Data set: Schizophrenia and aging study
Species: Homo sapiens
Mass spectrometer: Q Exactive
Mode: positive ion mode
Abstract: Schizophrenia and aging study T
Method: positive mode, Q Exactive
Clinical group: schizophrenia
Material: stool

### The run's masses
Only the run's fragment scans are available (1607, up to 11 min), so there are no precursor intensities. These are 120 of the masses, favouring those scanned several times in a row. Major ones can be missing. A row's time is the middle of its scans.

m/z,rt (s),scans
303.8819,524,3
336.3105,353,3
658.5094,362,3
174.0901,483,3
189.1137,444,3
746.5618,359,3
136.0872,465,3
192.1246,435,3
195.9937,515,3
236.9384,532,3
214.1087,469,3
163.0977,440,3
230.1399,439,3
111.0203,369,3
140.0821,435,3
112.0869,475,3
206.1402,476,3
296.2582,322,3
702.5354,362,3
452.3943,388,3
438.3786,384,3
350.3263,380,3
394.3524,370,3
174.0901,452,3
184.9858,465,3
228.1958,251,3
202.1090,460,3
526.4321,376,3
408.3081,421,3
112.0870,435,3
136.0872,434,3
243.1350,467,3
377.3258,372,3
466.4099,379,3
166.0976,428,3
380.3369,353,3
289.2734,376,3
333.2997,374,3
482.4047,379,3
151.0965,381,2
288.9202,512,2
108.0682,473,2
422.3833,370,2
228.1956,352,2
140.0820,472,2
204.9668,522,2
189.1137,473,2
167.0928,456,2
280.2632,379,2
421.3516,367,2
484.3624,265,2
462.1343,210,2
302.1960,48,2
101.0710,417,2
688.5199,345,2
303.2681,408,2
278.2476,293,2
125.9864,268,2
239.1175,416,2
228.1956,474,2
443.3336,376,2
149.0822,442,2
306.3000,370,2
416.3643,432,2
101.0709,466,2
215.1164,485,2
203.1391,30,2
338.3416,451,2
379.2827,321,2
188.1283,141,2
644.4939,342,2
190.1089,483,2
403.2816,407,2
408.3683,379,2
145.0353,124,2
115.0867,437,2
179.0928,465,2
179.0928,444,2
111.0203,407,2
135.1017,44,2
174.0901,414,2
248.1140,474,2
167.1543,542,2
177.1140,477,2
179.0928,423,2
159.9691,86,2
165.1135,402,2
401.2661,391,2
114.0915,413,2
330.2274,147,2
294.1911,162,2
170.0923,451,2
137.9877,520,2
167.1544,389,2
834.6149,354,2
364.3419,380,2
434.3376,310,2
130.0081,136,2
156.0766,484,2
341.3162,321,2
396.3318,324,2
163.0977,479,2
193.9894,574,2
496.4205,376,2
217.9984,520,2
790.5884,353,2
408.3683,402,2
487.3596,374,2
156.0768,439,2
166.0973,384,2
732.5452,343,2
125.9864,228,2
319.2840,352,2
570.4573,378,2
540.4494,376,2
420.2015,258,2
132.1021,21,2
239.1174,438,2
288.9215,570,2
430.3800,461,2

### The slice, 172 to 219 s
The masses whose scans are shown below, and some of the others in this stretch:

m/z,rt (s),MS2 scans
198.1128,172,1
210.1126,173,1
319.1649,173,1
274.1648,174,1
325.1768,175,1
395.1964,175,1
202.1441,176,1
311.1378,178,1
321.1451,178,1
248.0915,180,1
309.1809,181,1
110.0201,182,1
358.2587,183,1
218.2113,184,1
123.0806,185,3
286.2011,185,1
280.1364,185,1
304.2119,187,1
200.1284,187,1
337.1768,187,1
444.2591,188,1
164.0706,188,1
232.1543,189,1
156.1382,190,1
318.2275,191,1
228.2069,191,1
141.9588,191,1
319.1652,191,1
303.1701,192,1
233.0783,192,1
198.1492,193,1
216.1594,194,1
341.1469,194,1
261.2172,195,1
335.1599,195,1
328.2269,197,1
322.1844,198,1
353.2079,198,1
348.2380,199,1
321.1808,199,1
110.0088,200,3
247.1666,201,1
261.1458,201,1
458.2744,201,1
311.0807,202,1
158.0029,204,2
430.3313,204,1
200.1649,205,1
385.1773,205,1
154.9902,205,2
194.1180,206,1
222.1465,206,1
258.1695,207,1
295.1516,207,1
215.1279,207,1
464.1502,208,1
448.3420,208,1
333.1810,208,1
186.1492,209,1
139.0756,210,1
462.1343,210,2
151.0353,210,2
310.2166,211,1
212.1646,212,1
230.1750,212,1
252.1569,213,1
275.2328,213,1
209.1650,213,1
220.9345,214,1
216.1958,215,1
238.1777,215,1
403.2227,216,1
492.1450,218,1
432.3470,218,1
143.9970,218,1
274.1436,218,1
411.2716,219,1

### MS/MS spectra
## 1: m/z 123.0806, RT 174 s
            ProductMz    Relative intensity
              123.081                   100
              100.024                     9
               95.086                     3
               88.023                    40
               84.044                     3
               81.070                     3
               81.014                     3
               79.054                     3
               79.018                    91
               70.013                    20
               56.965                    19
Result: Ion C8H11O+, likely [M+H]+ of C8H10O; structure open.
Assigned peaks: 79.018 = C5H3O+ loss of C3H8 | 123.081 = C8H11O+ (precursor)

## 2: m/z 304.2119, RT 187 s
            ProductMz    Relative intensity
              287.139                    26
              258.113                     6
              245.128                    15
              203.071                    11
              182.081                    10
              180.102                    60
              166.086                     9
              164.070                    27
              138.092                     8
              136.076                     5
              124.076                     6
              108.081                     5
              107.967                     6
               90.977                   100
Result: Tentative composition C15H30NO5+. Another ion of the same compound would help confirm this. Much of the strong signal is not assigned to this ion.

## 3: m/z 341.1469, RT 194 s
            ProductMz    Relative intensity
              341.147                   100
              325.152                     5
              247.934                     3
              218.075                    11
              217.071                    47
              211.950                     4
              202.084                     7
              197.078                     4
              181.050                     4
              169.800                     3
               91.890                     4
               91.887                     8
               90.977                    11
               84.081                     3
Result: Tentative composition C17H22N2NaO4+.
Assigned peaks: 84.081 = C5H10N+ | 181.050 = C9H9O4+ | 197.078 = C8H14NaO4+ | 202.084 = C10H13NNaO2+ | 217.071 = C10H12NNaO3+• | 341.147 = C17H22N2NaO4+ (precursor)

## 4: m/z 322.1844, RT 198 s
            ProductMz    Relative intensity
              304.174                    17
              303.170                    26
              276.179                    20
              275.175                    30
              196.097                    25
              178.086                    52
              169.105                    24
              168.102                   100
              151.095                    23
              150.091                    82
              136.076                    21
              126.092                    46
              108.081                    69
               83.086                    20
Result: Precursor loses H2O to 304.174, CH2O2 to 276.179. Fragments with one fitting formula: 150.091 C9H12NO+, 136.076 C8H10NO+, 126.092 C7H12NO+, 108.081 C7H10N+, 83.086 C6H11+. No confident formula. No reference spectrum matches.

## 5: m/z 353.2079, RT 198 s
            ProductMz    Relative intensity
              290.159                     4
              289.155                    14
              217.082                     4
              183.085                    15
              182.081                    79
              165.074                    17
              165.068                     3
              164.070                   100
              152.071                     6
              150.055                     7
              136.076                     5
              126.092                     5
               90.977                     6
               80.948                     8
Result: Tentative composition C18H29N2O5+.
Assigned peaks: 126.092 = C7H12NO+ | 136.076 = C8H10NO+ | 150.055 = C8H8NO2+ | 152.071 = C8H10NO2+ | 164.070 = C9H10NO2+ | 182.081 = C9H12NO3+ | 217.082 = C8H13N2O5+ | 289.155 = C16H21N2O3+

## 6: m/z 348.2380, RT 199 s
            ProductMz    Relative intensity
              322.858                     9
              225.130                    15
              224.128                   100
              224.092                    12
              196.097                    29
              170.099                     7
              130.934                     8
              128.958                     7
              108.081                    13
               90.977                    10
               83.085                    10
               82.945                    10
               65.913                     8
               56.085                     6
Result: Fragments with one fitting formula: 108.081 C7H10N+, 83.085 C6H11+. No confident formula. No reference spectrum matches.

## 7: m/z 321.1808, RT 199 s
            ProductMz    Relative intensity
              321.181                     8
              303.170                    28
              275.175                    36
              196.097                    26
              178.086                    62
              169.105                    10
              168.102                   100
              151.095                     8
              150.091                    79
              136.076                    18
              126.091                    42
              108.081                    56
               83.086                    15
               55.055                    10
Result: Ion C17H25N2O4+, likely [M+H]+ of C17H24N2O4; structure open.
Assigned peaks: 55.055 = C4H7+ | 83.086 = C6H11+ | 108.081 = C7H10N+ | 126.091 = C7H12NO+ | 136.076 = C8H10NO+ | 150.091 = C9H12NO+ | 168.102 = C9H14NO2+ | 178.086 = C10H12NO2+ | 196.097 = C10H14NO3+ | 275.175 = C16H23N2O2+ loss of CH2O2 | 303.170 = C17H23N2O3+ loss of H2O | 321.181 = C17H25N2O4+ (precursor)

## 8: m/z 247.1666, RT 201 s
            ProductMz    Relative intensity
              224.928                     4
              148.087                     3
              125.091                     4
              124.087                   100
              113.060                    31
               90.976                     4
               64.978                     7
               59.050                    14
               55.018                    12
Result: Tentative composition C12H19N6+. This scan alone may not settle the call.
Assigned peaks: 124.087 = C6H10N3+

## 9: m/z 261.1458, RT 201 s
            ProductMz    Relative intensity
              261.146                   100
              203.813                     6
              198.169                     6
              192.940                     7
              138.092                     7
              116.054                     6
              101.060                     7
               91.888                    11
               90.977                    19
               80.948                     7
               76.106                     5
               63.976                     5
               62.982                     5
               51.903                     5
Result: Tentative composition C14H22NaO3+. Another ion of the same compound would help confirm this.

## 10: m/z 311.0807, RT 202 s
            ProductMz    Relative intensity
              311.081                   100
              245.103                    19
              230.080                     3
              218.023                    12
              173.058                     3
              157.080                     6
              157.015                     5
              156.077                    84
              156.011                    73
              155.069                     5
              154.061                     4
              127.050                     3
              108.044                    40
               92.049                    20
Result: Neutral formula C12H14N4O4S ([M+H]+); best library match Sulfadimethoxine, SMILES COc1cc(NS(=O)(=O)c2ccc(N)cc2)nc(OC)n1. Could also be Sulfadoxine (COc1ncnc(NS(=O)(=O)c2ccc(N)cc2)c1OC).
Assigned peaks: 92.049 = C6H6N+ | 108.044 = C6H6NO+ | 127.050 = C5H7N2O2+ | 154.061 = C6H8N3O2+ | 156.011 = C6H6NO2S+ | 156.077 = C6H10N3O2+ | 218.023 = C6H8N3O4S+ loss of C6H7N | 245.103 = C12H13N4O2+ loss of H2O2S | 311.081 = C12H15N4O4S+ (precursor)

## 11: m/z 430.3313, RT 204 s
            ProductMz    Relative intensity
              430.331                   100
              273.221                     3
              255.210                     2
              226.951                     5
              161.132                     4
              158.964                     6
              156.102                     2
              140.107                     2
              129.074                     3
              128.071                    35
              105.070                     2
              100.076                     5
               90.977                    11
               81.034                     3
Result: Ion C27H44NO3+, likely [M+H]+ of C27H43NO3; structure open. This scan alone may not settle the call.
Candidates for C27H43NO3 [M+H]+, with the chance of each: CC1CNC2C(C)C3CCC4C5CCC6CC(O)CCC6(C)C5CC4(C)C3OC23OC13: 7% | CC1CN=C(C(=O)C(C)C2C(O)CC3C4CCC5CC(O)CCC5(C)C4CCC32C)C1 (in silico): 5% | CC1CNC2(OC3CC4C5CCC6CC(O)CCC6(C)C5CCC4(C)C3C2C)C(=O)C1 (in silico): 3% | other: 85%
Assigned peaks: 81.034 = C5H5O+ | 100.076 = C5H10NO+ | 105.070 = C8H9+ | 128.071 = C6H10NO2+ | 140.107 = C8H14NO+ | 156.102 = C8H14NO2+ | 161.132 = C12H17+ | 255.210 = C19H27+ | 273.221 = C19H29O+ | 430.331 = C27H44NO3+ (precursor)

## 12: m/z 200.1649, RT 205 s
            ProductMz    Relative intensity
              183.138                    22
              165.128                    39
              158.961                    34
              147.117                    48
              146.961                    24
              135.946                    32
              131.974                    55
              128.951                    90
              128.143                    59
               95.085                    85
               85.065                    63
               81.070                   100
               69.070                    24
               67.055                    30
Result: Composition C11H22NO2+; not identified further.
Assigned peaks: 67.055 = C5H7+ | 69.070 = C5H9+ | 81.070 = C6H9+ | 85.065 = C5H9O+ | 95.085 = C7H11+ | 147.117 = C11H15+ loss of 2 H2O + NH3 | 165.128 = C11H17O+ loss of H2O + NH3 | 183.138 = C11H19O2+ loss of NH3

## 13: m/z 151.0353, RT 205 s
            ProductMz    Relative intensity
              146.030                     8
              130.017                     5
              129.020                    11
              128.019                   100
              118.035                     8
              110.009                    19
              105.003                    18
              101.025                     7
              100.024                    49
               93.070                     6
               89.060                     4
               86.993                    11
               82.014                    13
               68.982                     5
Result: Reads as magnesium adduct ion (MgC5H7N2O2+).

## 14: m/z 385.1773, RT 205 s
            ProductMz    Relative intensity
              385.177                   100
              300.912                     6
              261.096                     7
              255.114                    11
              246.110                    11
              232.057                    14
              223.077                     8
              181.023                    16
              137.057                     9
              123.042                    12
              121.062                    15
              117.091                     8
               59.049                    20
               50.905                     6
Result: Tentative composition C21H26N3O2S+. The selected precursor is its M+1 isotope peak.

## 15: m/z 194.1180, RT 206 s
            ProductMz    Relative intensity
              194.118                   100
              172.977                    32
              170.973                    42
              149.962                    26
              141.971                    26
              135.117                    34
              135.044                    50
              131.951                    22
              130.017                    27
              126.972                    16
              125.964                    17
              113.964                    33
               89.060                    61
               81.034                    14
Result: Tentative composition C11H16NO2+. This scan alone may not settle the call.

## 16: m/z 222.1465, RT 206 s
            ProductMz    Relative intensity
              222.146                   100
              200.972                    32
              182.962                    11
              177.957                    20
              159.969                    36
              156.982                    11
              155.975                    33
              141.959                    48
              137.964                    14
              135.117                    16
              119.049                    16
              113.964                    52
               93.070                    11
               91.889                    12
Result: Composition C11H21NNaO2+; not identified further. Another ion of the same compound would help confirm this. Much of the strong signal is not assigned to this ion.

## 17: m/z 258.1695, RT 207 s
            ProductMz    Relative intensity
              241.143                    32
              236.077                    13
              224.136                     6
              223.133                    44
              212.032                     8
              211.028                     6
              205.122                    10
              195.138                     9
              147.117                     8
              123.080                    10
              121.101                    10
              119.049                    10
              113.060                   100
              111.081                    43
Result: Ion C13H24NO4+, likely [M+NH4]+ of C13H20O4; structure open.
Assigned peaks: 111.081 = C7H11O+ | 113.060 = C6H9O2+ | 119.049 = C8H7O+ | 121.101 = C9H13+ | 123.080 = C8H11O+ | 147.117 = C11H15+ | 195.138 = C12H19O2+ loss of CH5NO2 | 205.122 = C13H17O2+ loss of 2 H2O + NH3 | 223.133 = C13H19O3+ loss of H2O + NH3 | 241.143 = C13H21O4+ loss of NH3

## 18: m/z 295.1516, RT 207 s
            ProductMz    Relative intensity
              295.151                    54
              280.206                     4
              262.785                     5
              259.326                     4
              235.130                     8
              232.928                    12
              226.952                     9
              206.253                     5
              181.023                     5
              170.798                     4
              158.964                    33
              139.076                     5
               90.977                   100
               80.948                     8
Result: Tentative composition C14H24NaO5+. Another ion of the same compound would help confirm this. Much of the strong signal is not assigned to this ion.

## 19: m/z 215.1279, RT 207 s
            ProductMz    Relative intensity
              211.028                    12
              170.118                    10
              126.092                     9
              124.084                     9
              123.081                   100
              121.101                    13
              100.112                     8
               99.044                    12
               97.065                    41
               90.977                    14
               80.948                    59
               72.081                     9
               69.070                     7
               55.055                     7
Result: Ion C11H19O4+, likely [M+H]+ of C11H18O4; structure open.
Candidates for C11H18O4 [M+H]+, with the chance of each: COC1OC2(C)CC3CCCCC31OO2: 13% | other: 87%
Assigned peaks: 55.055 = C4H7+ | 69.070 = C5H9+ | 97.065 = C6H9O+ | 99.044 = C5H7O2+ | 121.101 = C9H13+ loss of C2H6O4 | 123.081 = C8H11O+ loss of C3H8O3

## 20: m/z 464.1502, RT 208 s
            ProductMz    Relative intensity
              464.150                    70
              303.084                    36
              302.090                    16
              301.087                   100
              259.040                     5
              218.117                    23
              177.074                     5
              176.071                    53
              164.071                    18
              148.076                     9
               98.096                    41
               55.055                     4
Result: [M+H]+ of C23H27Cl2N3O3; best candidate, uncertain: O=C1CCc2ccc(OCCCCN3CCN(c4ccc(O)c(Cl)c4Cl)CC3)cc2N1. Likely class: Diazinanes.
Candidates for C23H27Cl2N3O3 [M+H]+, with the chance of each: O=C1CCc2ccc(OCCCCN3CCN(c4ccc(O)c(Cl)c4Cl)CC3)cc2N1: 59% | O=C1CCc2ccc(OCCCCN3CC[N+]([O-])(c4cccc(Cl)c4Cl)CC3)cc2N1: 6% | O=C1CCc2ccc(OCCCC[N+]3([O-])CCN(c4cccc(Cl)c4Cl)CC3)cc2N1: 5% | other: 30%
Assigned peaks: 98.096 = C6H12N+ | 148.076 = C9H10NO+ | 164.071 = C9H10NO2+ | 176.071 = C10H10NO2+ | 218.117 = C13H16NO2+ | 259.040 = C11H13Cl2N2O+ | 301.087 = C14H19Cl2N2O+ | 464.150 = C23H28Cl2N3O3+ (precursor)

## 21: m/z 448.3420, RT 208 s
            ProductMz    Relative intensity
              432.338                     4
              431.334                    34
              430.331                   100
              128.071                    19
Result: Composition C27H46NO4+; not identified further. Likely class: Steroids and steroid derivatives.
Assigned peaks: 128.071 = C6H10NO2+ | 430.331 = C27H44NO3+ loss of H2O

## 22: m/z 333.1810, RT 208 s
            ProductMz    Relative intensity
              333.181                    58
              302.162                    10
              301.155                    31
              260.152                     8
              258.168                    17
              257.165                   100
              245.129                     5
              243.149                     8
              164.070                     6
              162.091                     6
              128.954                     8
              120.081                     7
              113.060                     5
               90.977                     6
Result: Tentative composition C18H25N2O4+.
Assigned peaks: 113.060 = C6H9O2+ | 120.081 = C8H10N+ | 162.091 = C10H12NO+ | 164.070 = C9H10NO2+ | 243.149 = C15H19N2O+ loss of C3H6O3 | 245.129 = C14H17N2O2+ loss of C4H8O2 | 257.165 = C16H21N2O+ loss of C2H4O3 | 301.155 = C17H21N2O3+ loss of CH4O | 333.181 = C18H25N2O4+ (precursor)

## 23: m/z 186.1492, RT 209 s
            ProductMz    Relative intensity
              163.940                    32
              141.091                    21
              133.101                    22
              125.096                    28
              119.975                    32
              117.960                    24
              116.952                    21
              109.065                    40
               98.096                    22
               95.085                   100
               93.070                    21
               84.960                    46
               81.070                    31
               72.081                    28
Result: Composition C10H20NO2+; not identified further.
Assigned peaks: 81.070 = C6H9+ | 93.070 = C7H9+ | 95.085 = C7H11+ loss of C3H9NO2 | 109.065 = C7H9O+ | 125.096 = C8H13O+ loss of C2H7NO | 133.101 = C10H13+ loss of 2 H2O + NH3 | 141.091 = C8H13O2+ loss of C2H7N

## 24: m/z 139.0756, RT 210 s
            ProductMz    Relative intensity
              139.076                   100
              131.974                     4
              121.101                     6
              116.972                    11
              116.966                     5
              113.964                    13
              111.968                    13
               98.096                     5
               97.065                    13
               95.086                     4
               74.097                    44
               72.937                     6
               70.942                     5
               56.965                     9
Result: Tentative composition C8H11O2+. This spectrum alone may not be enough to confirm it.

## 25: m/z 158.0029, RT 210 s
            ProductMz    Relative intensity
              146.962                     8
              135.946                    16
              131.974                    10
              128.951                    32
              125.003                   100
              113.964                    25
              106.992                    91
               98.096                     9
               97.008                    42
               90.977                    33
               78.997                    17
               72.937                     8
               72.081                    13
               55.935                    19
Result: No confident formula. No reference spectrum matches.

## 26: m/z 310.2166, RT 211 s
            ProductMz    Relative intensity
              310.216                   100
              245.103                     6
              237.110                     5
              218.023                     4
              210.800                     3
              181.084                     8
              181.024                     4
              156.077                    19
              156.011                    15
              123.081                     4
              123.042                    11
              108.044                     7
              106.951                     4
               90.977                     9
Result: Fragments with one fitting formula: 123.081 C8H11O+, 108.044 C6H6NO+. No confident formula. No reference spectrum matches.

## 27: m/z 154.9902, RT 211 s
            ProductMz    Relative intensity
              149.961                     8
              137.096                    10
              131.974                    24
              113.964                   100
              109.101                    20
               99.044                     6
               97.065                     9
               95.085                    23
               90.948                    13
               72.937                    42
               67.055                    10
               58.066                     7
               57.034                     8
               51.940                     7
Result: Reads as iron adduct ion (FeC4H7N2O+).

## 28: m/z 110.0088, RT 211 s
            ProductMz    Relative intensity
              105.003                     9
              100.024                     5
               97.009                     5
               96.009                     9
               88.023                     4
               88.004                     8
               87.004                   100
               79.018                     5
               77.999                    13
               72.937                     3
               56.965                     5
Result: Reads as magnesium adduct ion (MgC3H4NO2+).

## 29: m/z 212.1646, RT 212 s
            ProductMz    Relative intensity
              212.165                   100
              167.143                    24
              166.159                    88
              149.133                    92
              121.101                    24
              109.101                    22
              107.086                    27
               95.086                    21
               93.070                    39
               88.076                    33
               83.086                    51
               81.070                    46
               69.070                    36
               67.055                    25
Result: Level 3: related to the [M+H-H2O]+ ion of Dodecanedioic acid, O=C(O)CCCCCCCCCCC(=O)O, with +HN -O (-0.9840 Da). 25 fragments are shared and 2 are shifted. That gives C12H22NO2+. The formula is firmer than the structure.
Assigned peaks: 67.055 = C5H7+ | 69.070 = C5H9+ | 81.070 = C6H9+ | 83.086 = C6H11+ | 88.076 = C4H10NO+ | 93.070 = C7H9+ | 95.086 = C7H11+ | 107.086 = C8H11+ | 109.101 = C8H13+ | 121.101 = C9H13+ loss of C3H9NO2 | 149.133 = C11H17+ loss of CH5NO2 | 166.159 = C11H20N+ loss of CH2O2 | 167.143 = C11H19O+ loss of CH3NO | 212.165 = C12H22NO2+ (precursor)

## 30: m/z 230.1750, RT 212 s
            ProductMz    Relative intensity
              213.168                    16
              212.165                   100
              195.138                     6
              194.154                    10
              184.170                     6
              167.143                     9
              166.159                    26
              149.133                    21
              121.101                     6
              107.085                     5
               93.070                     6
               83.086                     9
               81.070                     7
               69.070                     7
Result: Ion C12H24NO3+, likely [M+H]+ of C12H23NO3; structure open.
Candidates for C12H23NO3 [M+H]+, with the chance of each: 12-amino-12-oxododecanoic acid, NC(=O)CCCCCCCCCCC(=O)O (in silico): 21% | other: 79%
Assigned peaks: 69.070 = C5H9+ | 81.070 = C6H9+ | 83.086 = C6H11+ | 93.070 = C7H9+ | 107.085 = C8H11+ | 121.101 = C9H13+ | 149.133 = C11H17+ | 166.159 = C11H20N+ loss of CH2O2 + H2O | 167.143 = C11H19O+ loss of CH5NO2 | 184.170 = C11H22NO+ loss of CH2O2 | 194.154 = C12H20NO+ loss of 2 H2O | 195.138 = C12H19O2+ loss of H2O + NH3 | 212.165 = C12H22NO2+ loss of H2O

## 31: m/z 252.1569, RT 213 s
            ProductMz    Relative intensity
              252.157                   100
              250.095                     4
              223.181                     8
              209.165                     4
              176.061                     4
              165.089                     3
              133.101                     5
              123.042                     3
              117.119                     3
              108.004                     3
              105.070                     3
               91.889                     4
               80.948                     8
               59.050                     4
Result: Elutes with scan 30, and the two masses fit one molecule, C12H23NO3, as [M+H]+ there and [M+Na]+ here. That would make the ion C12H23NNaO3+.

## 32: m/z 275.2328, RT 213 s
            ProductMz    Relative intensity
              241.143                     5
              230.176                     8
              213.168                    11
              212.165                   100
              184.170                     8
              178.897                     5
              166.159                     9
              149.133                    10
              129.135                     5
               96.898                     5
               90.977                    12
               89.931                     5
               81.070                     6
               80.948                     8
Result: Tentative composition C14H31N2O3+. This scan alone may not settle the call.
Assigned peaks: 81.070 = C6H9+ | 149.133 = C11H17+ | 166.159 = C11H20N+ | 184.170 = C11H22NO+ loss of C3H9NO2 | 212.165 = C12H22NO2+ | 230.176 = C12H24NO3+ loss of C2H7N

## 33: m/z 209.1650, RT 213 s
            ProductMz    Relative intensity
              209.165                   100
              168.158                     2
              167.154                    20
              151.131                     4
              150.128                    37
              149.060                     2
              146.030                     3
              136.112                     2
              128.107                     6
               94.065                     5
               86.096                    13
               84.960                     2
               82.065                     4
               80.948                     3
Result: Ion C12H21N2O+, likely [M+H]+ of C12H20N2O; structure open.
Assigned peaks: 82.065 = C5H8N+ | 86.096 = C5H12N+ | 94.065 = C6H8N+ | 128.107 = C7H14NO+ loss of C5H7N | 136.112 = C9H14N+ loss of C3H7NO | 150.128 = C10H16N+ loss of C2H5NO | 167.154 = C10H19N2+ loss of C2H2O | 209.165 = C12H21N2O+ (precursor)

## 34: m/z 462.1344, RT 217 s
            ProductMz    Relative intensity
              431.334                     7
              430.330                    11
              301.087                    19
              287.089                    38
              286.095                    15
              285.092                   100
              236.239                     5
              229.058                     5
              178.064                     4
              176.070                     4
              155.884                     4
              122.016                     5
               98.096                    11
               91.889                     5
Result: Tentative composition C23H26Cl2N3O3+.
Assigned peaks: 98.096 = C6H12N+ | 176.070 = C10H10NO2+ | 285.092 = C14H19Cl2N2+ | 301.087 = C14H19Cl2N2O+

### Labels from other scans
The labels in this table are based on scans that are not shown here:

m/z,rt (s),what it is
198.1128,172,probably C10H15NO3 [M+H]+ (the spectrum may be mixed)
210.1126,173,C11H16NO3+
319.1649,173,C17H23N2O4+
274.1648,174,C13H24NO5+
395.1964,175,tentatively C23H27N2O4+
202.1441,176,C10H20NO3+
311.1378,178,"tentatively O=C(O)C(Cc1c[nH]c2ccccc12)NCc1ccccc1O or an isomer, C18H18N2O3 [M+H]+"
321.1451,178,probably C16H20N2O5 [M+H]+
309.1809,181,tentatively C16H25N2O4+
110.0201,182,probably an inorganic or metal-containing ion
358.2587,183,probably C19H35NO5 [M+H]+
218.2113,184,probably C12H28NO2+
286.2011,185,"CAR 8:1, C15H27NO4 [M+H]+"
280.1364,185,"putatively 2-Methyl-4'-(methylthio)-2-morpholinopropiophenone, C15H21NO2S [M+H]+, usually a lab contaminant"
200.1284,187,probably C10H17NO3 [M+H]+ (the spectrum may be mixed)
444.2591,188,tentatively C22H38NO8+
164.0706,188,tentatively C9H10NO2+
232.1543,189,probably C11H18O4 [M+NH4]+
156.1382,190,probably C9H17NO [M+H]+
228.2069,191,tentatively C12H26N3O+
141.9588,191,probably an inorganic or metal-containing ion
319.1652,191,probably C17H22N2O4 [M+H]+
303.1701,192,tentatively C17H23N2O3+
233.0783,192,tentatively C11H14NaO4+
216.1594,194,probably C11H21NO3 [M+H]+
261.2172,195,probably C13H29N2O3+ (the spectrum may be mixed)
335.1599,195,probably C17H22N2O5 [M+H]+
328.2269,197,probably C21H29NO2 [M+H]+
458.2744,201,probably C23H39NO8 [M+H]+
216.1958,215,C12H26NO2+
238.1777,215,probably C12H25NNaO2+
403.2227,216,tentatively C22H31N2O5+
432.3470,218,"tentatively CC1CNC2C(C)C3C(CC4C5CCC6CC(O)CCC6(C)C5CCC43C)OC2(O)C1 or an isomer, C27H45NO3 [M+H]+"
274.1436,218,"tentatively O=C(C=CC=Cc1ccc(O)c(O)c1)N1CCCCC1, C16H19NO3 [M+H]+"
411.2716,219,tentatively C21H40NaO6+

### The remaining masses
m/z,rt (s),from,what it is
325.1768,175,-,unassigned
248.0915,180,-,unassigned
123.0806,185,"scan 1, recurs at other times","probably C8H10O [M+H]+ (perhaps background, or a peak's tail)"
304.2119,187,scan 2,tentatively C15H30NO5+ (the spectrum may be mixed)
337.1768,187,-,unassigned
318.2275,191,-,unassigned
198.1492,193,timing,probably [M+H-H2O]+ of the molecule that gives 216.1594 (C11H21NO3)
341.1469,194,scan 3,tentatively C17H22N2NaO4+
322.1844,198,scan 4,unassigned
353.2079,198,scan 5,tentatively C18H29N2O5+
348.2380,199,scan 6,unassigned
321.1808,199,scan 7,probably C17H24N2O4 [M+H]+
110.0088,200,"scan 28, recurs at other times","probably a magnesium adduct ion (perhaps background, or a peak's tail)"
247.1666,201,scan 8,tentatively C12H19N6+
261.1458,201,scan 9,tentatively C14H22NaO3+
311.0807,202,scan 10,"putatively Sulfadimethoxine or an isomer, C12H14N4O4S [M+H]+, often an added standard"
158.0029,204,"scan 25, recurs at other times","unassigned (perhaps background, or a peak's tail)"
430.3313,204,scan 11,probably C27H43NO3 [M+H]+
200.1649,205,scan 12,C11H22NO2+
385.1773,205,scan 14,perhaps an isotope peak of C21H26N3O2S+
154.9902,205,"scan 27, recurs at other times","probably an iron adduct ion (perhaps background, or a peak's tail)"
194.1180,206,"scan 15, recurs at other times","tentatively C11H16NO2+ (perhaps background, or a peak's tail)"
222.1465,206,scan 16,probably C11H21NNaO2+ (the spectrum may be mixed)
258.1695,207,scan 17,probably C13H20O4 [M+NH4]+
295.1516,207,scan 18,tentatively C14H24NaO5+ (the spectrum may be mixed)
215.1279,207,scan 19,probably C11H18O4 [M+H]+
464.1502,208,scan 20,"tentatively O=C1CCc2ccc(OCCCCN3CCN(c4ccc(O)c(Cl)c4Cl)CC3)cc2N1, C23H27Cl2N3O3 [M+H]+"
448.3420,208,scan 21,C27H46NO4+
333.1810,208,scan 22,tentatively C18H25N2O4+
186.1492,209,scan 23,C10H20NO2+
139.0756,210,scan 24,tentatively C8H11O2+
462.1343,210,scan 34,tentatively C23H26Cl2N3O3+
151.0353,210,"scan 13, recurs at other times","probably a magnesium adduct ion (perhaps background, or a peak's tail)"
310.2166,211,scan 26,unassigned
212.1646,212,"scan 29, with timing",probably [M+H-H2O]+ of the molecule that gives 230.1750 (C12H23NO3)
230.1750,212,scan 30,probably C12H23NO3 [M+H]+
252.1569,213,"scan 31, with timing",probably [M+Na]+ of the molecule that gives 230.1750 (C12H23NO3)
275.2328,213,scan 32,tentatively C14H31N2O3+
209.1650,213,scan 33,probably C12H20N2O [M+H]+
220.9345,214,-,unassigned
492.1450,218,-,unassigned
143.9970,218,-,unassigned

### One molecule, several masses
- At 194 s, 2 masses probably come from one molecule, C11H21NO3: 216.1594 [M+H]+ and 198.1492 [M+H-H2O]+.
- At 212 s, 3 masses probably come from one molecule, C12H23NO3: 230.1750 [M+H]+, 252.1569 [M+Na]+ and 212.1646 [M+H-H2O]+.